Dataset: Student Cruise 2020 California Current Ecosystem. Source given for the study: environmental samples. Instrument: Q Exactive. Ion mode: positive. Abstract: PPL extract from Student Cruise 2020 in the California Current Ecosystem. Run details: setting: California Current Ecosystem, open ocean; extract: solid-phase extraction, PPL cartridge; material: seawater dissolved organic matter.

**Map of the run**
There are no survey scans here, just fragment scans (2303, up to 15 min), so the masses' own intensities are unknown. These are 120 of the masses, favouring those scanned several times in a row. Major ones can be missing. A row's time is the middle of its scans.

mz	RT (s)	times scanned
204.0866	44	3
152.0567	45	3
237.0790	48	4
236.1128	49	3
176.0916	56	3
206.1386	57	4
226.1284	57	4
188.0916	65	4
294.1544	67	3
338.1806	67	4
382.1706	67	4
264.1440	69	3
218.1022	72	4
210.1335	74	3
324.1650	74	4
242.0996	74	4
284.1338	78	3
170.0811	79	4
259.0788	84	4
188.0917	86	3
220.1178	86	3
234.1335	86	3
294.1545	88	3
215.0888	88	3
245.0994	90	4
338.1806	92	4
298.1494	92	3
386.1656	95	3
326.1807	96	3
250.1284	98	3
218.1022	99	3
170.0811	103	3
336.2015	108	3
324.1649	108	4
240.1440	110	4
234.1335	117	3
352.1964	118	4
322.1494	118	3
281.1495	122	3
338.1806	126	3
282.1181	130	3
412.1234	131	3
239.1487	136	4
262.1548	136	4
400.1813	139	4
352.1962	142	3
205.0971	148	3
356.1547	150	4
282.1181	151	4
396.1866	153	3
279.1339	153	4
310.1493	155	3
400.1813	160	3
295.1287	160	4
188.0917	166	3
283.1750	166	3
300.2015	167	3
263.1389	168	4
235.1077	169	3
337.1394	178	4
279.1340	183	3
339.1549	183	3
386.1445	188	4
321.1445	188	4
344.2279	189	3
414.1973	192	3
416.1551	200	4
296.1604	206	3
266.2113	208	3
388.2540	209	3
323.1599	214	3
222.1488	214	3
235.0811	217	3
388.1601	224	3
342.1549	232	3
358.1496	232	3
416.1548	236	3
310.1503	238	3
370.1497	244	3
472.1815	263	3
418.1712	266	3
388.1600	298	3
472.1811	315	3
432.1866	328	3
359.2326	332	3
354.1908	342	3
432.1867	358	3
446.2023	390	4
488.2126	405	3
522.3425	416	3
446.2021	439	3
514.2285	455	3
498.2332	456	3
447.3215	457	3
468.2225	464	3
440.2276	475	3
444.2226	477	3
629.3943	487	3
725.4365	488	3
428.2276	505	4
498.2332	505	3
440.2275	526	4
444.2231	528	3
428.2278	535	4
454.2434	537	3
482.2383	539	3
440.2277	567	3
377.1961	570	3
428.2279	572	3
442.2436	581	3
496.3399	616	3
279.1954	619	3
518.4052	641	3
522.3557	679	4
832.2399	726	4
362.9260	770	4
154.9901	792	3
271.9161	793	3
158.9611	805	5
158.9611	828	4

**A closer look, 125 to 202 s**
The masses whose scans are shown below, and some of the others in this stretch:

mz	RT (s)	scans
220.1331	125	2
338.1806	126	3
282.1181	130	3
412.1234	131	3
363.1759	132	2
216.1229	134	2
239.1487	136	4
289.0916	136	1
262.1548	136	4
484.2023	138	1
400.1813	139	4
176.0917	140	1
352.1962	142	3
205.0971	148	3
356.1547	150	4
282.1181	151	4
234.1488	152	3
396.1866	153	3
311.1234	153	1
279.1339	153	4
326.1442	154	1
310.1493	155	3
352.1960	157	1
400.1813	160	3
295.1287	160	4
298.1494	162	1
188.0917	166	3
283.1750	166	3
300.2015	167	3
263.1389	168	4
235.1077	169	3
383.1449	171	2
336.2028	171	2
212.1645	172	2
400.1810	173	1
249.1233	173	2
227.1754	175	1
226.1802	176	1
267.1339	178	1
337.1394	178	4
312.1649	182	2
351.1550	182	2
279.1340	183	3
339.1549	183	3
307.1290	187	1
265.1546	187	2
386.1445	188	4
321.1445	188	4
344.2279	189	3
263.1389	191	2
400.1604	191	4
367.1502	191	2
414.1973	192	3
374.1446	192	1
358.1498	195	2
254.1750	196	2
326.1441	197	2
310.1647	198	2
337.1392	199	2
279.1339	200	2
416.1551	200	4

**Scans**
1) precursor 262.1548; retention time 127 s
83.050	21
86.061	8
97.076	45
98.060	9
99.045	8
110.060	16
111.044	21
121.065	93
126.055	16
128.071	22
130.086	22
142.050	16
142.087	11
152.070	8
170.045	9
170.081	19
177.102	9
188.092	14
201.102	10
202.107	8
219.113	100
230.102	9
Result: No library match. Formula: undetermined. Low-mass fragments fit 130.086 C6H12NO2+, 128.071 C6H10NO2+, 121.065 C8H9O+, 111.044 C6H7O2+, 97.076 C5H9N2+.

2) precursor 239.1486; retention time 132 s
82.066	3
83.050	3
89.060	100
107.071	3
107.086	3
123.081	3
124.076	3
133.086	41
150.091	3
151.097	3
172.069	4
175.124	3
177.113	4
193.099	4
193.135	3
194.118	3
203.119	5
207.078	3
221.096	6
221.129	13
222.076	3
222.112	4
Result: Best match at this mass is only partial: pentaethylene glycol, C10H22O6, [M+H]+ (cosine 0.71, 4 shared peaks). Candidate ion formulas, none certain: C10H23O6+, score 0.61. If right, neutral C10H22O6, [M+H]+. If C10H23O6+: assigned ions: 133.086 C6H13O3+, 89.060 C4H9O2+.

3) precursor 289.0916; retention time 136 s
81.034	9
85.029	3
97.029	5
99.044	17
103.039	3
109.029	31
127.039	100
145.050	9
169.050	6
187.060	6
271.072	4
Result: Assigned product ions: 145.050 C6H9O4+, 127.039 C6H7O3+, 109.029 C6H5O2+, 99.044 C5H7O2+. Composition C12H17O8+; not identified further.

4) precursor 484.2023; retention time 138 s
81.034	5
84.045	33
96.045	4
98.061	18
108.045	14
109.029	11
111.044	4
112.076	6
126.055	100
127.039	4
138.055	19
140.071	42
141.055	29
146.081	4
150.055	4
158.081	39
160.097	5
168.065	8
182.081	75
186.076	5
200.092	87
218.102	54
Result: Assigned ions: 218.102 C9H16NO5+, 200.092 C9H14NO4+, 182.081 C9H12NO3+, 158.081 C7H12NO3+, 140.071 C7H10NO2+, 126.055 C6H8NO2+. Ion C19H34NO13+, likely [M+H]+ of C19H33NO13; structure open. Likely class: Organooxygen compounds.

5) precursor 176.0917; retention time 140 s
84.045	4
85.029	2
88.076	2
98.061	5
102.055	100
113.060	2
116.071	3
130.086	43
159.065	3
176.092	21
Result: Fragments: 130.086 C6H12NO2+, 102.055 C4H8NO2+, 98.061 C5H8NO+. Composition C7H14NO4+; not identified further. Likely class: Carboxylic acids and derivatives.

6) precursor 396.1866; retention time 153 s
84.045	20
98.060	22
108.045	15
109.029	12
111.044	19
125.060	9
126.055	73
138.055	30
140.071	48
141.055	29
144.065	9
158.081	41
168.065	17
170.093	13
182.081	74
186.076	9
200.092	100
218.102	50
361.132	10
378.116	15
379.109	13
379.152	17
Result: Fragment formulas: 200.092 C9H14NO4+, 182.081 C9H12NO3+. Ion C16H30NO10+, likely [M+H]+ of C16H29NO10; structure open. Likely class: Organooxygen compounds.

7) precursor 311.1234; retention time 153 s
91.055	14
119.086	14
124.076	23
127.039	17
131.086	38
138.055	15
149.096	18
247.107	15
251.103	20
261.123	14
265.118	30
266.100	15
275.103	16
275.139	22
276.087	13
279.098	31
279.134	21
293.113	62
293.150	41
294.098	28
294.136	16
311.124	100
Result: Peaks explained: 293.113 C14H17N2O5+, 131.086 C10H11+. Composition C14H19N2O6+; not identified further.

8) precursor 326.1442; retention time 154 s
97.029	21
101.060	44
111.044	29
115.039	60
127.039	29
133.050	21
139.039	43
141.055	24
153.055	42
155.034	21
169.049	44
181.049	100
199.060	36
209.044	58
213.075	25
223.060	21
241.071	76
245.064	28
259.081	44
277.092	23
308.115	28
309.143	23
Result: Assigned ions: 241.071 C11H13O6+, 181.049 C9H9O4+, 115.039 C5H7O3+. Composition C12H24NO9+; not identified further.

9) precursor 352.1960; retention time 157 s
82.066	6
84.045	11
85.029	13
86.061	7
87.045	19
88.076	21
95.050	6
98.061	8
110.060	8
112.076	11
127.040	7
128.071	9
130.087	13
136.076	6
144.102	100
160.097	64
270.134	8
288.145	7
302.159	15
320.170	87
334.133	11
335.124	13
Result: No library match. Formula: undetermined. Neutral losses: CH4O to 320.170. Low-mass fragments fit 144.102 C7H14NO2+, 130.087 C6H12NO2+, 88.076 C4H10NO+, 87.045 C4H7O2+, 85.029 C4H5O2+.

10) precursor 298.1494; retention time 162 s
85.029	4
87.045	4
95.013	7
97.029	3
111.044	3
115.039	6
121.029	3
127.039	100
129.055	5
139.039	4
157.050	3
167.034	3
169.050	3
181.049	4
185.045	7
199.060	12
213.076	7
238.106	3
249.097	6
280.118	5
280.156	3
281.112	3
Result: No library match. Formula: undetermined. Low-mass fragments fit 115.039 C5H7O3+, 95.013 C5H3O2+.

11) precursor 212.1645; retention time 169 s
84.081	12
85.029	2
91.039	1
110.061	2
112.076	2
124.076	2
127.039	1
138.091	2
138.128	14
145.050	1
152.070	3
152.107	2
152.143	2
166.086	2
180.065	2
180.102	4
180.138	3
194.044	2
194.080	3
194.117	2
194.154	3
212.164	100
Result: Fragments: 194.154 C12H20NO+, 138.128 C9H16N+, 84.081 C5H10N+. Composition C12H22NO2+; not identified further.

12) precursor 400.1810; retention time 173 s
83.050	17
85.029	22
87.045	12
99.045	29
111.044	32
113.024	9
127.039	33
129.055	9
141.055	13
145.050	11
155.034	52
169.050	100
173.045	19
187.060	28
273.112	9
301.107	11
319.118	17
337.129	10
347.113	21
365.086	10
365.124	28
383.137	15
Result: Assigned product ions: 169.050 C8H9O4+, 155.034 C7H7O4+, 127.039 C6H7O3+, 111.044 C6H7O2+. Ion C15H30NO11+, likely [M+NH4]+ of C15H26O11; structure open. Likely class: Organooxygen compounds.

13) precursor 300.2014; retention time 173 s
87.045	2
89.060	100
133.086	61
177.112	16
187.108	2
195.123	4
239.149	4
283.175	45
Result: Fragments: 133.086 C6H13O3+, 89.060 C4H9O2+. Best structure, with high confidence: Hexaethylene glycol, OCCOCCOCCOCCOCCOCCO (C12H26O7, [M+NH4]+). Likely class: Organooxygen compounds.
Chance of each structure for C12H26O7 [M+NH4]+: Hexaethylene glycol, OCCOCCOCCOCCOCCOCCO, p=0.95; none of these, p=0.05

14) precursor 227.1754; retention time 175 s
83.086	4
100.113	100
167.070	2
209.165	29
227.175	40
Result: Fragment formulas: 209.165 C12H21N2O+, 100.113 C6H14N+. Composition C12H23N2O2+; not identified further.

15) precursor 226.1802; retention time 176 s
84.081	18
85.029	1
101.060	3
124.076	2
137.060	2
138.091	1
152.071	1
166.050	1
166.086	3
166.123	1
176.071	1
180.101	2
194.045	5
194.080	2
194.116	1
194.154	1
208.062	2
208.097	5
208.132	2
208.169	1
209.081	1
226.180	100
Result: Fragment formulas: 194.154 C12H20NO+, 124.076 C7H10NO+, 101.060 C5H9O2+, 84.081 C5H10N+. Best ion formula, uncertain: C13H24NO2+.

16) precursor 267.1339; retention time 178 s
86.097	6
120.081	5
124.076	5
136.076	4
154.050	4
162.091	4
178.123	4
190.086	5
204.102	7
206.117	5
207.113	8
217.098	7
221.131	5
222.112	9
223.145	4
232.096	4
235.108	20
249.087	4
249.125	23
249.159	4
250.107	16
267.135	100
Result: Assigned ions: 249.125 C13H17N2O3+, 235.108 C12H15N2O3+, 222.112 C12H16NO3+, 217.098 C12H13N2O2+, 207.113 C11H15N2O2+, 204.102 C12H14NO2+. Composition C13H19N2O4+; not identified further.

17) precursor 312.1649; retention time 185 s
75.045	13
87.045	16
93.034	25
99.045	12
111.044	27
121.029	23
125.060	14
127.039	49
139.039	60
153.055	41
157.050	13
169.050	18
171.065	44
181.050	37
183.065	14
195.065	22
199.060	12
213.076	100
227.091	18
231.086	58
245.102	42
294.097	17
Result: Fragments: 213.076 C10H13O5+, 139.039 C7H7O3+. Ion C12H26NO8+, likely [M+NH4]+ of C12H22O8; structure open.

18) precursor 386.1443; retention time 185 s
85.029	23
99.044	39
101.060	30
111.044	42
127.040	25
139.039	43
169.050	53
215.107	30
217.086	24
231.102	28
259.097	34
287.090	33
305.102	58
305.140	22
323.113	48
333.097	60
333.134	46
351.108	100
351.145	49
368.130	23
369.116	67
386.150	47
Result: Peaks explained: 351.108 C17H19O8+, 323.113 C16H19O7+, 305.102 C16H17O6+, 169.050 C8H9O4+, 139.039 C7H7O3+, 111.044 C6H7O2+. Ion C17H24NO9+, likely [M+NH4]+ of C17H20O9; structure open.

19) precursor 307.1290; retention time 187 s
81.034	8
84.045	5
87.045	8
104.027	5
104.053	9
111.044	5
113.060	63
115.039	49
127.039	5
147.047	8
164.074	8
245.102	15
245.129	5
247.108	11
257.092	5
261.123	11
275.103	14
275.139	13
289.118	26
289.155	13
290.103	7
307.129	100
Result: Fragments: 289.118 C15H17N2O4+, 275.103 C14H15N2O4+, 247.108 C13H15N2O3+, 115.039 C5H7O3+, 113.060 C6H9O2+, 87.045 C4H7O2+. Composition C15H19N2O5+; not identified further.

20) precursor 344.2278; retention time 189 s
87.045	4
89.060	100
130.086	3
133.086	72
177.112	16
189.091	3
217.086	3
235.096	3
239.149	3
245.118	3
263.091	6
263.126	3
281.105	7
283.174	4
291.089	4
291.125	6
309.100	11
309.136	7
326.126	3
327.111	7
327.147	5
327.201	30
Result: Fragments: 177.112 C8H17O4+, 133.086 C6H13O3+, 89.060 C4H9O2+. [M+NH4]+ of C14H30O8: heptaethylene glycol, OCCOCCOCCOCCOCCOCCOCCO, or an isomer much like it.
Chance of each structure for C14H30O8 [M+NH4]+: heptaethylene glycol, OCCOCCOCCOCCOCCOCCOCCO, p=0.15; none of these, p=0.85

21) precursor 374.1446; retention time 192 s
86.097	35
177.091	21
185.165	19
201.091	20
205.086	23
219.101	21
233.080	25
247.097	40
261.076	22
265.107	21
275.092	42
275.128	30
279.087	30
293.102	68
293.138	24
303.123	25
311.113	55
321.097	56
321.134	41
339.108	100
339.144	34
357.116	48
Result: Fragments: 339.108 C16H19O8+, 293.102 C15H17O6+. Composition C16H24NO9+; not identified further.

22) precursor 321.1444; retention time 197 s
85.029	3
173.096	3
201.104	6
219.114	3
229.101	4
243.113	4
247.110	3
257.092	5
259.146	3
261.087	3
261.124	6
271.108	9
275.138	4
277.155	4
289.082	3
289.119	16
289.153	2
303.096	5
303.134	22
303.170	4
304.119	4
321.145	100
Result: Composition C16H21N2O5+; not identified further.
Chance of each structure for C16H22N2O6 [M+H-H2O]+: Pyriferine b, C=C1CCC(OC)C(=O)C1=C(O)C1(C)NC(=O)CCC(N)C(=O)O1, p=0.18; none of these, p=0.82

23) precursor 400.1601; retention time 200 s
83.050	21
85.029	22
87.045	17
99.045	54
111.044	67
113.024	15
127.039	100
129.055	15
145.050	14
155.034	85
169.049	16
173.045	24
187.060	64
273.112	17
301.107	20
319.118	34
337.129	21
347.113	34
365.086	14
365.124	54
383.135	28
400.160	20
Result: Assigned ions: 187.060 C8H11O5+, 155.034 C7H7O4+, 127.039 C6H7O3+, 111.044 C6H7O2+. Ion C18H26NO9+, likely [M+NH4]+ of C18H22O9; structure open.

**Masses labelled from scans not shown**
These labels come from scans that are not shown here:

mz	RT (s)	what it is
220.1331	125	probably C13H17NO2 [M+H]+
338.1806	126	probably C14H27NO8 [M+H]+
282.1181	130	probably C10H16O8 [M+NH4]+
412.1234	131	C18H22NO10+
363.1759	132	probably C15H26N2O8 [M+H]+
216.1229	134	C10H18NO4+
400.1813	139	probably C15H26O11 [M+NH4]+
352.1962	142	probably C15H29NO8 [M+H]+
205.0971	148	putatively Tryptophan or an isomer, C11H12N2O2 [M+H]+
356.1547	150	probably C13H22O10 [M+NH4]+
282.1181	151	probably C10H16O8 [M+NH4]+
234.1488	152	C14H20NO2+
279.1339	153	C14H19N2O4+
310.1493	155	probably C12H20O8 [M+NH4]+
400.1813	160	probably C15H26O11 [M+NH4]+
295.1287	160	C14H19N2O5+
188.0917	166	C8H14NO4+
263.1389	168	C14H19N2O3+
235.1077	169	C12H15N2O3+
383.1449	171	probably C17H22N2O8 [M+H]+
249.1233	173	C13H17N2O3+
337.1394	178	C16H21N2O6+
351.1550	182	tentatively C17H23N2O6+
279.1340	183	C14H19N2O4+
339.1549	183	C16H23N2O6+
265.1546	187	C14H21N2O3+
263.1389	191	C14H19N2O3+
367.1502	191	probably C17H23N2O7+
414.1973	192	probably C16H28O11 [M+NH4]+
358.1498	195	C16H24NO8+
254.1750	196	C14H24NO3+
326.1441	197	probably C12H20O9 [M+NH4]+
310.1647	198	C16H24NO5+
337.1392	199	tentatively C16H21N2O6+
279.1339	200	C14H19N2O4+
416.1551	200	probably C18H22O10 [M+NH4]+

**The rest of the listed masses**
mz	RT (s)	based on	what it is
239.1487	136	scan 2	unknown
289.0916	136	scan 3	C12H17O8+
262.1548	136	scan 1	unknown
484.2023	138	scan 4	probably C19H33NO13 [M+H]+
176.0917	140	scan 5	C7H14NO4+
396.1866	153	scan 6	probably C16H29NO10 [M+H]+
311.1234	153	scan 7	C14H19N2O6+
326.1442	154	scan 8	C12H24NO9+
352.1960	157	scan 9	unknown
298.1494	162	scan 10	unknown
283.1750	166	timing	probably [M+H]+ of the molecule that gives 300.2015 (Hexaethylene glycol), usually a lab contaminant
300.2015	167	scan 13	Hexaethylene glycol, C12H26O7 [M+NH4]+, usually a lab contaminant
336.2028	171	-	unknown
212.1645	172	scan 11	C12H22NO2+
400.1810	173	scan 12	probably C15H26O11 [M+NH4]+
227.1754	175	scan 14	C12H23N2O2+
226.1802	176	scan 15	tentatively C13H24NO2+
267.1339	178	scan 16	C13H19N2O4+
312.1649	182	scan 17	probably C12H22O8 [M+NH4]+
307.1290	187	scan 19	C15H19N2O5+
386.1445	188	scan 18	probably C17H20O9 [M+NH4]+
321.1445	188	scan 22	C16H21N2O5+
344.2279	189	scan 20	heptaethylene glycol or an isomer, C14H30O8 [M+NH4]+, usually a lab contaminant
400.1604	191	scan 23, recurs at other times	probably C18H22O9 [M+NH4]+ (perhaps background, or a peak's tail)
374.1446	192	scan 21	C16H24NO9+

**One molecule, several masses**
- At 167 s, 2 masses probably come from one molecule, Hexaethylene glycol (C12H26O7), usually a lab contaminant: 300.2015 [M+NH4]+ and 283.1750 [M+H]+.